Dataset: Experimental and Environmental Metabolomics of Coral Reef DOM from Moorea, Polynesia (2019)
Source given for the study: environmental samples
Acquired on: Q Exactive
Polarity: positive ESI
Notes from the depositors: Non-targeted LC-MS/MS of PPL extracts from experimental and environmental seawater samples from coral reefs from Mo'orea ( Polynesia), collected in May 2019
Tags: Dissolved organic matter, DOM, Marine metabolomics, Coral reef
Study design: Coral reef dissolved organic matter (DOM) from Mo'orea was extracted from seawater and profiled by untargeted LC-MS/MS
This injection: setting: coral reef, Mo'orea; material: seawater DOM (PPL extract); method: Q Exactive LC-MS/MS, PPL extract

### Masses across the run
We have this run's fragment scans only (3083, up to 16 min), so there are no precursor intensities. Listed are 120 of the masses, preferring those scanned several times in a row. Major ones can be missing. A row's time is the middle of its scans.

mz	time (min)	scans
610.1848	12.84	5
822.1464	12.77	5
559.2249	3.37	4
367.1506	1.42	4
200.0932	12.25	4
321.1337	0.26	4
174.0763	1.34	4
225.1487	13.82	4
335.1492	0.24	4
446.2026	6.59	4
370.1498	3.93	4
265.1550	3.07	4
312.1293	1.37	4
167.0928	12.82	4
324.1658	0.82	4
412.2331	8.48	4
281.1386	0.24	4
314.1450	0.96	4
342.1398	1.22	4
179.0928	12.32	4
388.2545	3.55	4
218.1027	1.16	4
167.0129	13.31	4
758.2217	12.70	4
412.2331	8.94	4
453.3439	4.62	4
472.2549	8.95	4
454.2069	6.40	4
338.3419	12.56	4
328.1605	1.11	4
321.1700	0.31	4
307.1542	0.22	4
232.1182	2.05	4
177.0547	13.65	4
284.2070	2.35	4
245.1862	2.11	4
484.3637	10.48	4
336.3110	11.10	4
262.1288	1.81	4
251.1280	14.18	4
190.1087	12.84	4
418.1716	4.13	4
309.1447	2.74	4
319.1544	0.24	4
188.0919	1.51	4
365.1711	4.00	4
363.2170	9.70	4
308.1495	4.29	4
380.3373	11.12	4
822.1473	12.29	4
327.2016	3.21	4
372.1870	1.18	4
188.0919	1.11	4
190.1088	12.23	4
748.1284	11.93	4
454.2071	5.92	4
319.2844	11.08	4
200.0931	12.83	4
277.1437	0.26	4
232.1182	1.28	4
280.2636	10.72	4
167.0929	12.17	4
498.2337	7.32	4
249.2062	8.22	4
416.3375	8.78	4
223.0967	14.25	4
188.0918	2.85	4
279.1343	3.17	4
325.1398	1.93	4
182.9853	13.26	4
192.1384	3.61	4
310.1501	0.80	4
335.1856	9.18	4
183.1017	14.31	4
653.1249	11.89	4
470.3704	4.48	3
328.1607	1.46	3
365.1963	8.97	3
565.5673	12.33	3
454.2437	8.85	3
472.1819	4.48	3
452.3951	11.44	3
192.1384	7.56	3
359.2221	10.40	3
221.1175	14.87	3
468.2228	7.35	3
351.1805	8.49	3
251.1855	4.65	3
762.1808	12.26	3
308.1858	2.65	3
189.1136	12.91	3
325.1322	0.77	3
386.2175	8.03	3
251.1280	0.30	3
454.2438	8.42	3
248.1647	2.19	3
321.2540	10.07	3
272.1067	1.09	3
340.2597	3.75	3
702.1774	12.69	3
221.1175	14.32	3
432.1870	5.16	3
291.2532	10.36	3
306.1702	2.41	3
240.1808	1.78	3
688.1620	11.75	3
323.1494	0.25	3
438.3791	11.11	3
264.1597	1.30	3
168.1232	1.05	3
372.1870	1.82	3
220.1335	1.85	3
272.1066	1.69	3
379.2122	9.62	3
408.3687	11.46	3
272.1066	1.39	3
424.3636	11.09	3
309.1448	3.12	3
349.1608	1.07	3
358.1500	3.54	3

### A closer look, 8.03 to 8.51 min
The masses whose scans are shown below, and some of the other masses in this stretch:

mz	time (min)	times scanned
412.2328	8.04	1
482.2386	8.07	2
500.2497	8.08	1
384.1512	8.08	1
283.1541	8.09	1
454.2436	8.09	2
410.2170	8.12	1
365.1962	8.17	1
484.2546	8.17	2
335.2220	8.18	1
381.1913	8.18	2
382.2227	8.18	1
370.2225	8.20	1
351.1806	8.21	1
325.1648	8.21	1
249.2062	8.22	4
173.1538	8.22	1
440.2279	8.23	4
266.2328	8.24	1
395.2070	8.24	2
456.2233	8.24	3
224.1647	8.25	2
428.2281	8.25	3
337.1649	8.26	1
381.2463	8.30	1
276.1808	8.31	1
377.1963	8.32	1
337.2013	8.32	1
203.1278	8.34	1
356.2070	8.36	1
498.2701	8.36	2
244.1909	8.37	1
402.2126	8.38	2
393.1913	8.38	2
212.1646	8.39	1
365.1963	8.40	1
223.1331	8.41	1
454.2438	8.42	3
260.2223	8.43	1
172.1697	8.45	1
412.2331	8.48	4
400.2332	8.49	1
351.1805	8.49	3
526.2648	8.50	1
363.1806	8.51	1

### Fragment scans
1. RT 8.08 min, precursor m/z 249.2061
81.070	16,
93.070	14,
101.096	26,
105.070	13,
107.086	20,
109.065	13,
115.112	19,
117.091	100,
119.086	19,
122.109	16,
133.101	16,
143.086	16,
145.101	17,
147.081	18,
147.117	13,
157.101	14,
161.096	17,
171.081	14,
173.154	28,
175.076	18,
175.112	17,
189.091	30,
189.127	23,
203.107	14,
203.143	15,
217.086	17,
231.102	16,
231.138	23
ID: C13H29O4+; most likely C13H28O4 as [M+H]+. No structure assigned. (p = 0.75).
Peaks: 81.070: C6H9+; 93.070: C7H9+; 101.096: C6H13O+; 105.070: C8H9+; 107.086: C8H11+; 109.065: C7H9O+; 115.112: C7H15O+; 117.091: C6H13O2+; 119.086: C9H11+; 133.101: C10H13+; 147.117: C11H15+; 173.154: C10H21O2+ loss of C3H8O2

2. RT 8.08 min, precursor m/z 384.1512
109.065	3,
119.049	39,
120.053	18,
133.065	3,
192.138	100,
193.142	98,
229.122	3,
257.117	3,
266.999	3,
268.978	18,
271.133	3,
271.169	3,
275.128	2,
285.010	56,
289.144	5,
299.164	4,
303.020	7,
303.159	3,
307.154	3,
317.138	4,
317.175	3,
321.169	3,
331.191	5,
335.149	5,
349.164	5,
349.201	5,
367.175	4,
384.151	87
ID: Likely siloxane background ion. This scan alone may not settle the call. (p = 0.93)

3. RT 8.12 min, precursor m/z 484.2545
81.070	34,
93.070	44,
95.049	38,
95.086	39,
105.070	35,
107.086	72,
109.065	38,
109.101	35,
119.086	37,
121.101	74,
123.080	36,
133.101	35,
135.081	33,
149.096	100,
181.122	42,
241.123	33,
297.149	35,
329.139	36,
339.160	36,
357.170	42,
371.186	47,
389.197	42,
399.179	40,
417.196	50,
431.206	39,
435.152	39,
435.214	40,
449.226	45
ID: Best ion formula, uncertain: C24H38NO9+. (p = 0.81).
Peaks: 81.070: C6H9+; 93.070: C7H9+; 95.049: C6H7O+; 95.086: C7H11+; 105.070: C8H9+; 107.086: C8H11+; 109.065: C7H9O+; 109.101: C8H13+; 119.086: C9H11+; 121.101: C9H13+; 123.080: C8H11O+; 133.101: C10H13+; 135.081: C9H11O+; 149.096: C10H13O+; 181.122: C11H17O2+; 241.123: C16H17O2+; 339.160: C21H23O4+; 357.170: C21H25O5+; 371.186: C22H27O5+; 389.197: C22H29O6+; 431.206: C24H31O7+ loss of 2 H2O + NH3

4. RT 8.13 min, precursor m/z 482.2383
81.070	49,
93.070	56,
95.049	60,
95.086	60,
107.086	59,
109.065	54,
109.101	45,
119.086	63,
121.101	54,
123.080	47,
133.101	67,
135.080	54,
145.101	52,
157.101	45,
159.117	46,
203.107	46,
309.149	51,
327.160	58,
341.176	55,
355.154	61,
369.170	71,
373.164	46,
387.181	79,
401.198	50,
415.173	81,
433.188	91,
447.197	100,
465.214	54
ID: Ion formula C24H36NO9+; adduct and structure open. This scan alone may not settle the call. (p = 0.98).
Peaks: 81.070: C6H9+; 93.070: C7H9+; 95.049: C6H7O+; 95.086: C7H11+; 107.086: C8H11+; 109.065: C7H9O+; 109.101: C8H13+; 119.086: C9H11+; 121.101: C9H13+; 123.080: C8H11O+; 133.101: C10H13+; 135.080: C9H11O+; 145.101: C11H13+; 157.101: C12H13+; 159.117: C12H15+; 203.107: C13H15O2+; 341.176: C21H25O4+; 355.154: C21H23O5+; 369.170: C22H25O5+; 373.164: C21H25O6+; 387.181: C22H27O6+

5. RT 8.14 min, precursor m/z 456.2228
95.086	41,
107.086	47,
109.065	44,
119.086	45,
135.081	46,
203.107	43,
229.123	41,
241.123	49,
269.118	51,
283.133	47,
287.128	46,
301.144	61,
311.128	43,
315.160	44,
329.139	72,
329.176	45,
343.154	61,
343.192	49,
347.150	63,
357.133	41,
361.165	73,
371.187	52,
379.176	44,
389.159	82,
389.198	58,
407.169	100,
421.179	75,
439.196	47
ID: C22H34NO9+; most likely C22H30O9 as [M+NH4]+. No structure assigned. (p = 0.95).
Peaks: 95.086: C7H11+; 107.086: C8H11+; 109.065: C7H9O+; 119.086: C9H11+; 135.081: C9H11O+; 203.107: C13H15O2+; 229.123: C15H17O2+; 241.123: C16H17O2+; 311.128: C19H19O4+; 315.160: C19H23O4+; 329.139: C19H21O5+; 329.176: C20H25O4+; 343.154: C20H23O5+; 343.192: C21H27O4+; 347.150: C19H23O6+; 357.133: C20H21O6+; 361.165: C20H25O6+; 379.176: C20H27O7+ loss of C2H7NO2; 389.159: C21H25O7+; 439.196: C22H31O9+ loss of NH3

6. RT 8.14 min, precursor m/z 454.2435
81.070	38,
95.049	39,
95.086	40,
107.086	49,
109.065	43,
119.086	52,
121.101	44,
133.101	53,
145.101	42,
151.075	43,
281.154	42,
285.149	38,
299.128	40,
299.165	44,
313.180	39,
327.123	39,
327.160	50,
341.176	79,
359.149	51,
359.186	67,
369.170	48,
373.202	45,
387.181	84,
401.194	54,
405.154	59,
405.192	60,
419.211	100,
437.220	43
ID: Ion formula C23H36NO8+; adduct and structure open. (p = 1.00). Class: Prenol lipids.
Peaks: 81.070: C6H9+; 95.049: C6H7O+; 95.086: C7H11+; 107.086: C8H11+; 109.065: C7H9O+; 119.086: C9H11+; 121.101: C9H13+; 133.101: C10H13+; 145.101: C11H13+; 151.075: C9H11O2+; 313.180: C20H25O3+; 327.160: C20H23O4+; 341.176: C21H25O4+; 359.149: C20H23O6+; 359.186: C21H27O5+; 369.170: C22H25O5+; 373.202: C22H29O5+; 387.181: C22H27O6+; 405.192: C22H29O7+

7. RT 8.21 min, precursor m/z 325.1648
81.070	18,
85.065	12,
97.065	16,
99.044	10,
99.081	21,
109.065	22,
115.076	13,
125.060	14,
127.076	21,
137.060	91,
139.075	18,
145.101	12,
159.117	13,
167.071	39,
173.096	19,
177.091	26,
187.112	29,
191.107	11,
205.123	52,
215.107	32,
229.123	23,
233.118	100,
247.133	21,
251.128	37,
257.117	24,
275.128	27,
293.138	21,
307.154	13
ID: C17H25O6+; most likely C17H24O6 as [M+H]+. No structure assigned. (p = 0.87).
Peaks: 81.070: C6H9+; 85.065: C5H9O+; 97.065: C6H9O+; 99.044: C5H7O2+; 99.081: C6H11O+; 109.065: C7H9O+; 115.076: C6H11O2+; 125.060: C7H9O2+; 127.076: C7H11O2+; 137.060: C8H9O2+; 139.075: C8H11O2+; 145.101: C11H13+; 159.117: C12H15+; 167.071: C9H11O3+; 173.096: C12H13O+; 177.091: C11H13O2+; 187.112: C13H15O+; 191.107: C12H15O2+; 205.123: C13H17O2+; 215.107: C14H15O2+; 229.123: C15H17O2+; 233.118: C14H17O3+ loss of C3H8O3; 247.133: C15H19O3+ loss of C2H6O3; 251.128: C14H19O4+ loss of C3H6O2; 257.117: C16H17O3+; 275.128: C16H19O4+; 293.138: C16H21O5+ loss of CH4O; 307.154: C17H23O5+ loss of H2O

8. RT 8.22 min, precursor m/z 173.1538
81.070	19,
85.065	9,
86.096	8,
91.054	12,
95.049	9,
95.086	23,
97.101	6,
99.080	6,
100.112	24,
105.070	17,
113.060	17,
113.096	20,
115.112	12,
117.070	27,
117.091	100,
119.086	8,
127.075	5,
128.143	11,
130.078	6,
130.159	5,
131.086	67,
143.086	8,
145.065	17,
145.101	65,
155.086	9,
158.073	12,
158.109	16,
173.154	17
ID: C10H21O2+; most likely C10H20O2 as [M+H]+. No structure assigned.

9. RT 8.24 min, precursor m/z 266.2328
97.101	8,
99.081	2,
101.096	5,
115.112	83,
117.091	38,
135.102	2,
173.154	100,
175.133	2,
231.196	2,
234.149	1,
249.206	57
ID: Comes out with scan 1, and the two masses fit one molecule, C13H28O4, as [M+H]+ there and [M+NH4]+ here. Likely Tri(propylene glycol) butyl ether, CCCCOCC(C)OCC(C)OCC(C)O (C13H28O4, [M+NH4]+). (p = 0.71).
Peaks: 97.101: C7H13+; 101.096: C6H13O+; 115.112: C7H15O+ (*C(C)COCCCC); 117.091: C6H13O2+ (*CC(C)OCC(C)O); 173.154: C10H21O2+ (*C(C)COC(C)COCCCC); 249.206: C13H29O4+ loss of NH3
Chance of each structure for C13H28O4 [M+NH4]+: 71% Tri(propylene glycol) butyl ether, CCCCOCC(C)OCC(C)OCC(C)O; 8% 3-[3-(3-butoxypropoxy)propoxy]propan-1-ol, CCCCOCCCOCCCOCCCO; 21% not listed

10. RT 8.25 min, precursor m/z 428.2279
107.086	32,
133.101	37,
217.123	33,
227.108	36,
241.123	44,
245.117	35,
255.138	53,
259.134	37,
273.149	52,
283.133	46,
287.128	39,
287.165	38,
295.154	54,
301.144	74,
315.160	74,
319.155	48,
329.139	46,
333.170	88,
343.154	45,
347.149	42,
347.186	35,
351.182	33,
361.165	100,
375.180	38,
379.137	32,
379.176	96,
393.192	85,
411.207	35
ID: C21H34NO8+; most likely C21H30O8 as [M+NH4]+. No structure assigned. (p = 0.96).
Peaks: 107.086: C8H11+; 133.101: C10H13+; 217.123: C14H17O2+; 227.108: C15H15O2+; 283.133: C18H19O3+; 287.165: C18H23O3+; 295.154: C16H23O5+; 301.144: C18H21O4+; 315.160: C19H23O4+; 319.155: C18H23O5+; 329.139: C19H21O5+; 333.170: C19H25O5+; 343.154: C20H23O5+; 347.149: C19H23O6+; 347.186: C20H27O5+; 351.182: C19H27O6+ loss of C2H7NO2; 361.165: C20H25O6+; 375.180: C21H27O6+ loss of 2 H2O + NH3; 379.176: C20H27O7+; 393.192: C21H29O7+ loss of H2O + NH3

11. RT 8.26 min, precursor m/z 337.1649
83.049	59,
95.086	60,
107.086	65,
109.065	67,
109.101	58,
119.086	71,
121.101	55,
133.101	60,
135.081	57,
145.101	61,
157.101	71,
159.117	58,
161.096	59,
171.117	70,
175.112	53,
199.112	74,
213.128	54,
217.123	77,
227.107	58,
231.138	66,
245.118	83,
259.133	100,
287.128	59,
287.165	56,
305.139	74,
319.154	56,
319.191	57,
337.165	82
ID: Ion formula C18H25O6+; adduct and structure open. (p = 1.00).
Peaks: 83.049: C5H7O+; 95.086: C7H11+; 107.086: C8H11+; 109.065: C7H9O+; 109.101: C8H13+; 119.086: C9H11+; 121.101: C9H13+; 133.101: C10H13+; 135.081: C9H11O+; 145.101: C11H13+; 157.101: C12H13+; 159.117: C12H15+; 161.096: C11H13O+; 171.117: C13H15+; 175.112: C12H15O+; 199.112: C14H15O+; 213.128: C15H17O+; 217.123: C14H17O2+; 227.107: C15H15O2+; 231.138: C15H19O2+; 245.118: C15H17O3+ loss of C3H8O3; 259.133: C16H19O3+ loss of C2H6O3; 287.128: C17H19O4+; 305.139: C17H21O5+ loss of CH4O; 319.154: C18H23O5+ loss of H2O; 337.165: precursor

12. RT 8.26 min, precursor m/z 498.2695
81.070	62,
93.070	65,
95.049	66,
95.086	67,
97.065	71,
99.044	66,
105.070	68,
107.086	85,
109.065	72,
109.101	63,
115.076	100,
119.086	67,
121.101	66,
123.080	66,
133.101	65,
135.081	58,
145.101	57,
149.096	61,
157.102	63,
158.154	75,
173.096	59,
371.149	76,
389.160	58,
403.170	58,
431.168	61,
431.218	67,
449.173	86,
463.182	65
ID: Best ion formula, uncertain: C25H40NO9+. (p = 0.90).
Peaks: 81.070: C6H9+; 93.070: C7H9+; 95.049: C6H7O+; 95.086: C7H11+; 97.065: C6H9O+; 99.044: C5H7O2+; 105.070: C8H9+; 107.086: C8H11+; 109.065: C7H9O+; 109.101: C8H13+; 115.076: C6H11O2+; 119.086: C9H11+; 121.101: C9H13+; 123.080: C8H11O+; 133.101: C10H13+; 135.081: C9H11O+; 145.101: C11H13+; 149.096: C10H13O+; 157.102: C12H13+; 158.154: C9H20NO+; 173.096: C12H13O+

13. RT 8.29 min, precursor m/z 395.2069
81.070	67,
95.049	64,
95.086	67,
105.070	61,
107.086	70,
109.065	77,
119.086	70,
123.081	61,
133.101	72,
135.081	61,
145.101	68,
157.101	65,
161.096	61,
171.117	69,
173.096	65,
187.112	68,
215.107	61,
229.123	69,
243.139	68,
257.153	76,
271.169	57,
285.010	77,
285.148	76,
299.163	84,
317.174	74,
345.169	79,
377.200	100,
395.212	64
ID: C21H31O7+; most likely C21H30O7 as [M+H]+. No structure assigned. (p = 0.90).
Peaks: 81.070: C6H9+; 95.049: C6H7O+; 95.086: C7H11+; 105.070: C8H9+; 107.086: C8H11+; 109.065: C7H9O+; 119.086: C9H11+; 123.081: C8H11O+; 133.101: C10H13+; 135.081: C9H11O+; 145.101: C11H13+; 157.101: C12H13+; 161.096: C11H13O+; 171.117: C13H15+; 173.096: C12H13O+; 187.112: C13H15O+; 215.107: C14H15O2+; 229.123: C15H17O2+; 243.139: C16H19O2+

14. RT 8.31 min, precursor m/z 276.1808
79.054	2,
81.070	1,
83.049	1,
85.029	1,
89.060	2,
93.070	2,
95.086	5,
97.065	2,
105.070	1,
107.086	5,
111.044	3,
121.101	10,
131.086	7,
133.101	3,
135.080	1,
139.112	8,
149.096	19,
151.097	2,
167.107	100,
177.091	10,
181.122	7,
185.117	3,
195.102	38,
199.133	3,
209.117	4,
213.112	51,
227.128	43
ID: Ion formula C13H26NO5+; adduct and structure open. (p = 1.00).
Peaks: 95.086: C7H11+; 107.086: C8H11+; 121.101: C9H13+; 131.086: C10H11+; 139.112: C9H15O+; 149.096: C10H13O+; 167.107: C10H15O2+; 177.091: C11H13O2+; 181.122: C11H17O2+; 195.102: C11H15O3+; 209.117: C12H17O3+; 213.112: C11H17O4+; 227.128: C12H19O4+

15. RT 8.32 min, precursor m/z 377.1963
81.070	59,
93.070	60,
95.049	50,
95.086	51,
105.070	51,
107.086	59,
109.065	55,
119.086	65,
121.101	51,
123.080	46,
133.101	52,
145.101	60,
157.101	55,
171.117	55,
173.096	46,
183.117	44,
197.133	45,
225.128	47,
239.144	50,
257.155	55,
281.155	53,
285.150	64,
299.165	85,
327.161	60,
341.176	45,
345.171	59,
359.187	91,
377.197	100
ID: Elutes with scan 13, and the two masses fit one molecule, C21H30O7, as [M+H]+ there and [M+H-H2O]+ here. That would make the ion C21H29O6+.
Peaks: 81.070: C6H9+; 93.070: C7H9+; 95.049: C6H7O+; 95.086: C7H11+; 105.070: C8H9+; 107.086: C8H11+; 109.065: C7H9O+; 119.086: C9H11+; 121.101: C9H13+; 123.080: C8H11O+; 133.101: C10H13+; 145.101: C11H13+; 157.101: C12H13+; 171.117: C13H15+; 173.096: C12H13O+; 183.117: C14H15+; 197.133: C15H17+; 225.128: C16H17O+; 239.144: C17H19O+; 299.165: C19H23O3+ loss of C2H6O3; 341.176: C21H25O4+ loss of 2 H2O; 377.197: precursor

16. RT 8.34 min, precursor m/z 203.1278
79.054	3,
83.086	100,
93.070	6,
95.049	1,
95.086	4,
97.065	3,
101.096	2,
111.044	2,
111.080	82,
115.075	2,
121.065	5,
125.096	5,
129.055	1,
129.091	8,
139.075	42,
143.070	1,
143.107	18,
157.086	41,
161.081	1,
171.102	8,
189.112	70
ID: C10H19O4+; most likely C10H18O4 as [M+H]+. No structure assigned. (p = 0.99).
Peaks: 83.086: C6H11+; 93.070: C7H9+; 111.080: C7H11O+ loss of C3H8O3; 121.065: C8H9O+; 125.096: C8H13O+ loss of C2H6O3; 129.091: C7H13O2+ loss of C3H6O2; 139.075: C8H11O2+; 143.107: C8H15O2+ loss of C2H4O2; 157.086: C8H13O3+ loss of C2H6O; 171.102: C9H15O3+ loss of CH4O; 189.112: C9H17O4+ loss of CH2
Chance of each structure for C10H18O4 [M+H]+: 18% 8-ethoxy-8-oxooctanoic acid, CCOC(=O)CCCCCCC(=O)O; 13% Dimethyl suberate, COC(=O)CCCCCCC(=O)OC; 9% Sebacic acid, O=C(O)CCCCCCCCC(=O)O; 8% COC(=O)CCCCCCCC(=O)O; 52% not listed

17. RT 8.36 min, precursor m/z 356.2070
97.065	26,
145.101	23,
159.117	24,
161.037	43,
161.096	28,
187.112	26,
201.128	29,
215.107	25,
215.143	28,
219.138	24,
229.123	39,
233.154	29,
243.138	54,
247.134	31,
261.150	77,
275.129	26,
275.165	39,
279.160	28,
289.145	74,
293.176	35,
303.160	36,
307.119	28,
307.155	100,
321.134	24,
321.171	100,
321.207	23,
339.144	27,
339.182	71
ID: C18H30NO6+; most likely C18H26O6 as [M+NH4]+. No structure assigned. (p = 0.97).
Peaks: 97.065: C6H9O+; 145.101: C11H13+; 159.117: C12H15+; 161.096: C11H13O+; 187.112: C13H15O+; 215.143: C15H19O+; 219.138: C14H19O2+; 229.123: C15H17O2+; 233.154: C15H21O2+; 243.138: C16H19O2+; 247.134: C15H19O3+; 261.150: C16H21O3+; 275.165: C17H23O3+; 279.160: C16H23O4+ loss of C2H7NO2; 289.145: C17H21O4+; 303.160: C18H23O4+ loss of 2 H2O + NH3

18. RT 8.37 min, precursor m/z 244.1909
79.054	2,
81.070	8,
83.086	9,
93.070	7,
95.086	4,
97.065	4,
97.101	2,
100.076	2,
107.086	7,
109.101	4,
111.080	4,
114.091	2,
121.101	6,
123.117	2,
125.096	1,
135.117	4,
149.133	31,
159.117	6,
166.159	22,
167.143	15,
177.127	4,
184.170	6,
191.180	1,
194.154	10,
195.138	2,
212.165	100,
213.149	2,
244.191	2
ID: C13H26NO3+; most likely C13H25NO3 as [M+H]+. No structure assigned. (p = 1.00).
Peaks: 81.070: C6H9+; 83.086: C6H11+; 93.070: C7H9+; 95.086: C7H11+; 97.065: C6H9O+; 107.086: C8H11+; 111.080: C7H11O+; 121.101: C9H13+; 149.133: C11H17+; 159.117: C12H15+; 166.159: C11H20N+ loss of C2H6O3; 167.143: C11H19O+ loss of C2H7NO2; 177.127: C12H17O+; 184.170: C11H22NO+ loss of C2H4O2; 194.154: C12H20NO+; 212.165: C12H22NO2+ loss of CH4O; 244.191: precursor

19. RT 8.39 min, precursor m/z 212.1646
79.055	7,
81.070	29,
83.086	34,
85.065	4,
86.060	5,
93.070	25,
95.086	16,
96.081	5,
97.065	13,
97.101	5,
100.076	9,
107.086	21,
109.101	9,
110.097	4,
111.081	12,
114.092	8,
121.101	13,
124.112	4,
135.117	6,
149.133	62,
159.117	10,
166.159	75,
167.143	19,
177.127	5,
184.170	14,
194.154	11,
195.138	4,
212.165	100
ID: Ion formula C12H22NO2+; adduct and structure open. (p = 1.00).
Peaks: 79.055: C6H7+; 81.070: C6H9+; 83.086: C6H11+; 85.065: C5H9O+; 86.060: C4H8NO+; 93.070: C7H9+; 95.086: C7H11+; 96.081: C6H10N+; 97.065: C6H9O+; 97.101: C7H13+; 100.076: C5H10NO+; 107.086: C8H11+; 109.101: C8H13+; 110.097: C7H12N+; 111.081: C7H11O+; 114.092: C6H12NO+ loss of C6H10O; 121.101: C9H13+ loss of C3H9NO2; 124.112: C8H14N+ loss of C4H8O2; 135.117: C10H15+ loss of C2H7NO2; 149.133: C11H17+ loss of CH5NO2; 159.117: C12H15+ loss of 2 H2O + NH3; 166.159: C11H20N+ loss of CH2O2; 167.143: C11H19O+ loss of CH3NO; 177.127: C12H17O+ loss of H2O + NH3; 184.170: C11H22NO+ loss of CO; 194.154: C12H20NO+ loss of H2O; 195.138: C12H19O2+ loss of NH3; 212.165: precursor

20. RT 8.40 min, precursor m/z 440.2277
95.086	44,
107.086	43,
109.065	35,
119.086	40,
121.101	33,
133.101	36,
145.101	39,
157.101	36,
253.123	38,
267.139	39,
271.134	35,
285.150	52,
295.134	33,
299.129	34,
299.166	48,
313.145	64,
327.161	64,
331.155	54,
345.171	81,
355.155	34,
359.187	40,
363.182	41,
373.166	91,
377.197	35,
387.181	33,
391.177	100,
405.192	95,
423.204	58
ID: C22H34NO8+; most likely C22H30O8 as [M+NH4]+. No structure assigned. (p = 0.96).
Peaks: 95.086: C7H11+; 107.086: C8H11+; 109.065: C7H9O+; 119.086: C9H11+; 121.101: C9H13+; 133.101: C10H13+; 145.101: C11H13+; 157.101: C12H13+; 295.134: C19H19O3+; 313.145: C19H21O4+; 331.155: C19H23O5+; 345.171: C20H25O5+; 355.155: C21H23O5+; 373.166: C21H25O6+; 377.197: C21H29O6+ loss of CH5NO2; 387.181: C22H27O6+ loss of 2 H2O + NH3; 405.192: C22H29O7+ loss of H2O + NH3

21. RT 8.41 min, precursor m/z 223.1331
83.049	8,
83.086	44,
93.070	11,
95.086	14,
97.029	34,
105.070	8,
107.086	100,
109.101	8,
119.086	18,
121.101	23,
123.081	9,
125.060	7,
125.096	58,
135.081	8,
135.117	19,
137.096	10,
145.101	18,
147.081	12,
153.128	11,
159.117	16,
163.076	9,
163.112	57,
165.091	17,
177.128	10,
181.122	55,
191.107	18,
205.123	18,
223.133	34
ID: Ion formula C13H19O3+; adduct and structure open. (p = 1.00).
Peaks: 83.049: C5H7O+; 83.086: C6H11+; 93.070: C7H9+; 95.086: C7H11+; 97.029: C5H5O2+; 105.070: C8H9+; 107.086: C8H11+; 109.101: C8H13+; 119.086: C9H11+; 121.101: C9H13+; 123.081: C8H11O+; 125.060: C7H9O2+ loss of C6H10O; 125.096: C8H13O+ loss of C5H6O2; 135.081: C9H11O+ loss of C4H8O2; 135.117: C10H15+ loss of C3H4O3; 137.096: C9H13O+ loss of C4H6O2; 145.101: C11H13+ loss of C2H6O3; 147.081: C10H11O+ loss of C3H8O2; 153.128: C10H17O+ loss of C3H2O2; 159.117: C12H15+ loss of CH2O2 + H2O; 163.076: C10H11O2+ loss of C3H8O; 163.112: C11H15O+ loss of C2H4O2; 165.091: C10H13O2+ loss of C3H6O; 177.128: C12H17O+ loss of CH2O2; 181.122: C11H17O2+ loss of C2H2O; 191.107: C12H15O2+ loss of CH4O; 205.123: C13H17O2+ loss of H2O; 223.133: precursor

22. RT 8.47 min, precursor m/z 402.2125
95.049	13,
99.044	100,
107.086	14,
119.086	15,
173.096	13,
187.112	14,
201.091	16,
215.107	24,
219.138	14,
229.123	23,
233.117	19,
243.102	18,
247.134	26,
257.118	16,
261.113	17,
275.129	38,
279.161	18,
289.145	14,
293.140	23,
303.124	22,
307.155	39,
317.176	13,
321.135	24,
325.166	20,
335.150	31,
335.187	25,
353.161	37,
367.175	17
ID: C19H32NO8+; most likely C19H28O8 as [M+NH4]+. No structure assigned. (p = 0.91).
Peaks: 95.049: C6H7O+; 99.044: C5H7O2+; 107.086: C8H11+; 119.086: C9H11+; 173.096: C12H13O+; 187.112: C13H15O+; 201.091: C13H13O2+; 215.107: C14H15O2+; 219.138: C14H19O2+; 257.118: C16H17O3+; 307.155: C17H23O5+; 367.175: C19H27O7+ loss of H2O + NH3

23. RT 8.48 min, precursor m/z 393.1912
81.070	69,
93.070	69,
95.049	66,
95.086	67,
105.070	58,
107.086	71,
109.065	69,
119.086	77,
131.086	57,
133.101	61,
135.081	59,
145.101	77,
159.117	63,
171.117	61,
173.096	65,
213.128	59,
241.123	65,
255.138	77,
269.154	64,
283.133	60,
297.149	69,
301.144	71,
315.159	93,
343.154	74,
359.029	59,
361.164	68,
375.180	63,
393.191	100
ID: Ion formula C21H29O7+; adduct and structure open. (p = 1.00).
Peaks: 81.070: C6H9+; 93.070: C7H9+; 95.049: C6H7O+; 95.086: C7H11+; 105.070: C8H9+; 107.086: C8H11+; 109.065: C7H9O+; 119.086: C9H11+; 131.086: C10H11+; 133.101: C10H13+; 135.081: C9H11O+; 145.101: C11H13+; 159.117: C12H15+; 171.117: C13H15+; 173.096: C12H13O+; 213.128: C15H17O+; 241.123: C16H17O2+; 255.138: C17H19O2+; 269.154: C18H21O2+; 283.133: C18H19O3+; 297.149: C19H21O3+; 301.144: C18H21O4+ loss of C3H8O3; 315.159: C19H23O4+ loss of C2H6O3; 343.154: C20H23O5+; 361.164: C20H25O6+ loss of CH4O; 375.180: C21H27O6+ loss of H2O; 393.191: precursor

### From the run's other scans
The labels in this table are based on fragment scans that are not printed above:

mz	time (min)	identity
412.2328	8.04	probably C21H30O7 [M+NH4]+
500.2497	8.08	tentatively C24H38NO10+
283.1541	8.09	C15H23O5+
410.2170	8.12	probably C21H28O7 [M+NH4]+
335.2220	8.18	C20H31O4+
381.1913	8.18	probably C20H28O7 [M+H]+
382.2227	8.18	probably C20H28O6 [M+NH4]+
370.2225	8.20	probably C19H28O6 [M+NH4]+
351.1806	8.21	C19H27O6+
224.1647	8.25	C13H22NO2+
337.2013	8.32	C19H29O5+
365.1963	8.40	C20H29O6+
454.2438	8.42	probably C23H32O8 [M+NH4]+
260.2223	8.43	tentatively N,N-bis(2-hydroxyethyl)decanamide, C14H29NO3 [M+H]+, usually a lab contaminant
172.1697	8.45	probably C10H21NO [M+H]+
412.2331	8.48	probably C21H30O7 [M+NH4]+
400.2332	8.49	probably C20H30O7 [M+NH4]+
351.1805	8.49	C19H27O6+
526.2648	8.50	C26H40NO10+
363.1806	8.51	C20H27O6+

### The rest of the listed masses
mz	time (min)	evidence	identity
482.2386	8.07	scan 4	probably C24H36NO9+
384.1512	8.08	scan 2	probably a siloxane background ion
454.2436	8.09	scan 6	C23H36NO8+
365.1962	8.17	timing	probably [M+H]+ of the molecule that gives 382.2227 (C20H28O6)
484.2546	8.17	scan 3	tentatively C24H38NO9+
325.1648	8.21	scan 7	probably C17H24O6 [M+H]+
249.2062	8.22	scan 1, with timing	probably [M+H]+ of the molecule that gives 266.2328 (likely Tri(propylene glycol) butyl ether), usually a lab contaminant
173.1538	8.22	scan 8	probably C10H20O2 [M+H]+
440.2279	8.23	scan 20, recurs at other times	probably C22H30O8 [M+NH4]+ (perhaps background, or a peak's tail)
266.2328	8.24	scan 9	likely Tri(propylene glycol) butyl ether, C13H28O4 [M+NH4]+, usually a lab contaminant
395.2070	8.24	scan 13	probably C21H30O7 [M+H]+
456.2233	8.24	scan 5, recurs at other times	probably C22H30O9 [M+NH4]+ (perhaps background, or a peak's tail)
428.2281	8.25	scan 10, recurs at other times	probably C21H30O8 [M+NH4]+ (perhaps background, or a peak's tail)
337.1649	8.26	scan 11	C18H25O6+
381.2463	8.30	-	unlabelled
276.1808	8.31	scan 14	C13H26NO5+
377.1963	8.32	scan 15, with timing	probably [M+H-H2O]+ of the molecule that gives 395.2070 (C21H30O7)
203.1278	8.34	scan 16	probably C10H18O4 [M+H]+
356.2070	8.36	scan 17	probably C18H26O6 [M+NH4]+
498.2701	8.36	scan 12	tentatively C25H40NO9+
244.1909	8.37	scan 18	probably C13H25NO3 [M+H]+
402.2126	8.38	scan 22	probably C19H28O8 [M+NH4]+
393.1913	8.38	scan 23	C21H29O7+
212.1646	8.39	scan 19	C12H22NO2+
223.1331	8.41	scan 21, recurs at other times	C13H19O3+ (perhaps background, or a peak's tail)

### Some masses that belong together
- At 8.18 min, 2 masses probably come from one molecule, C20H28O6: 382.2227 [M+NH4]+ and 365.1962 [M+H]+.
- At 8.24 min, 2 masses probably come from one molecule, likely Tri(propylene glycol) butyl ether (C13H28O4), usually a lab contaminant: 266.2328 [M+NH4]+ and 249.2062 [M+H]+.
- At 8.24 min, 2 masses probably come from one molecule, C21H30O7: 395.2070 [M+H]+ and 377.1963 [M+H-H2O]+.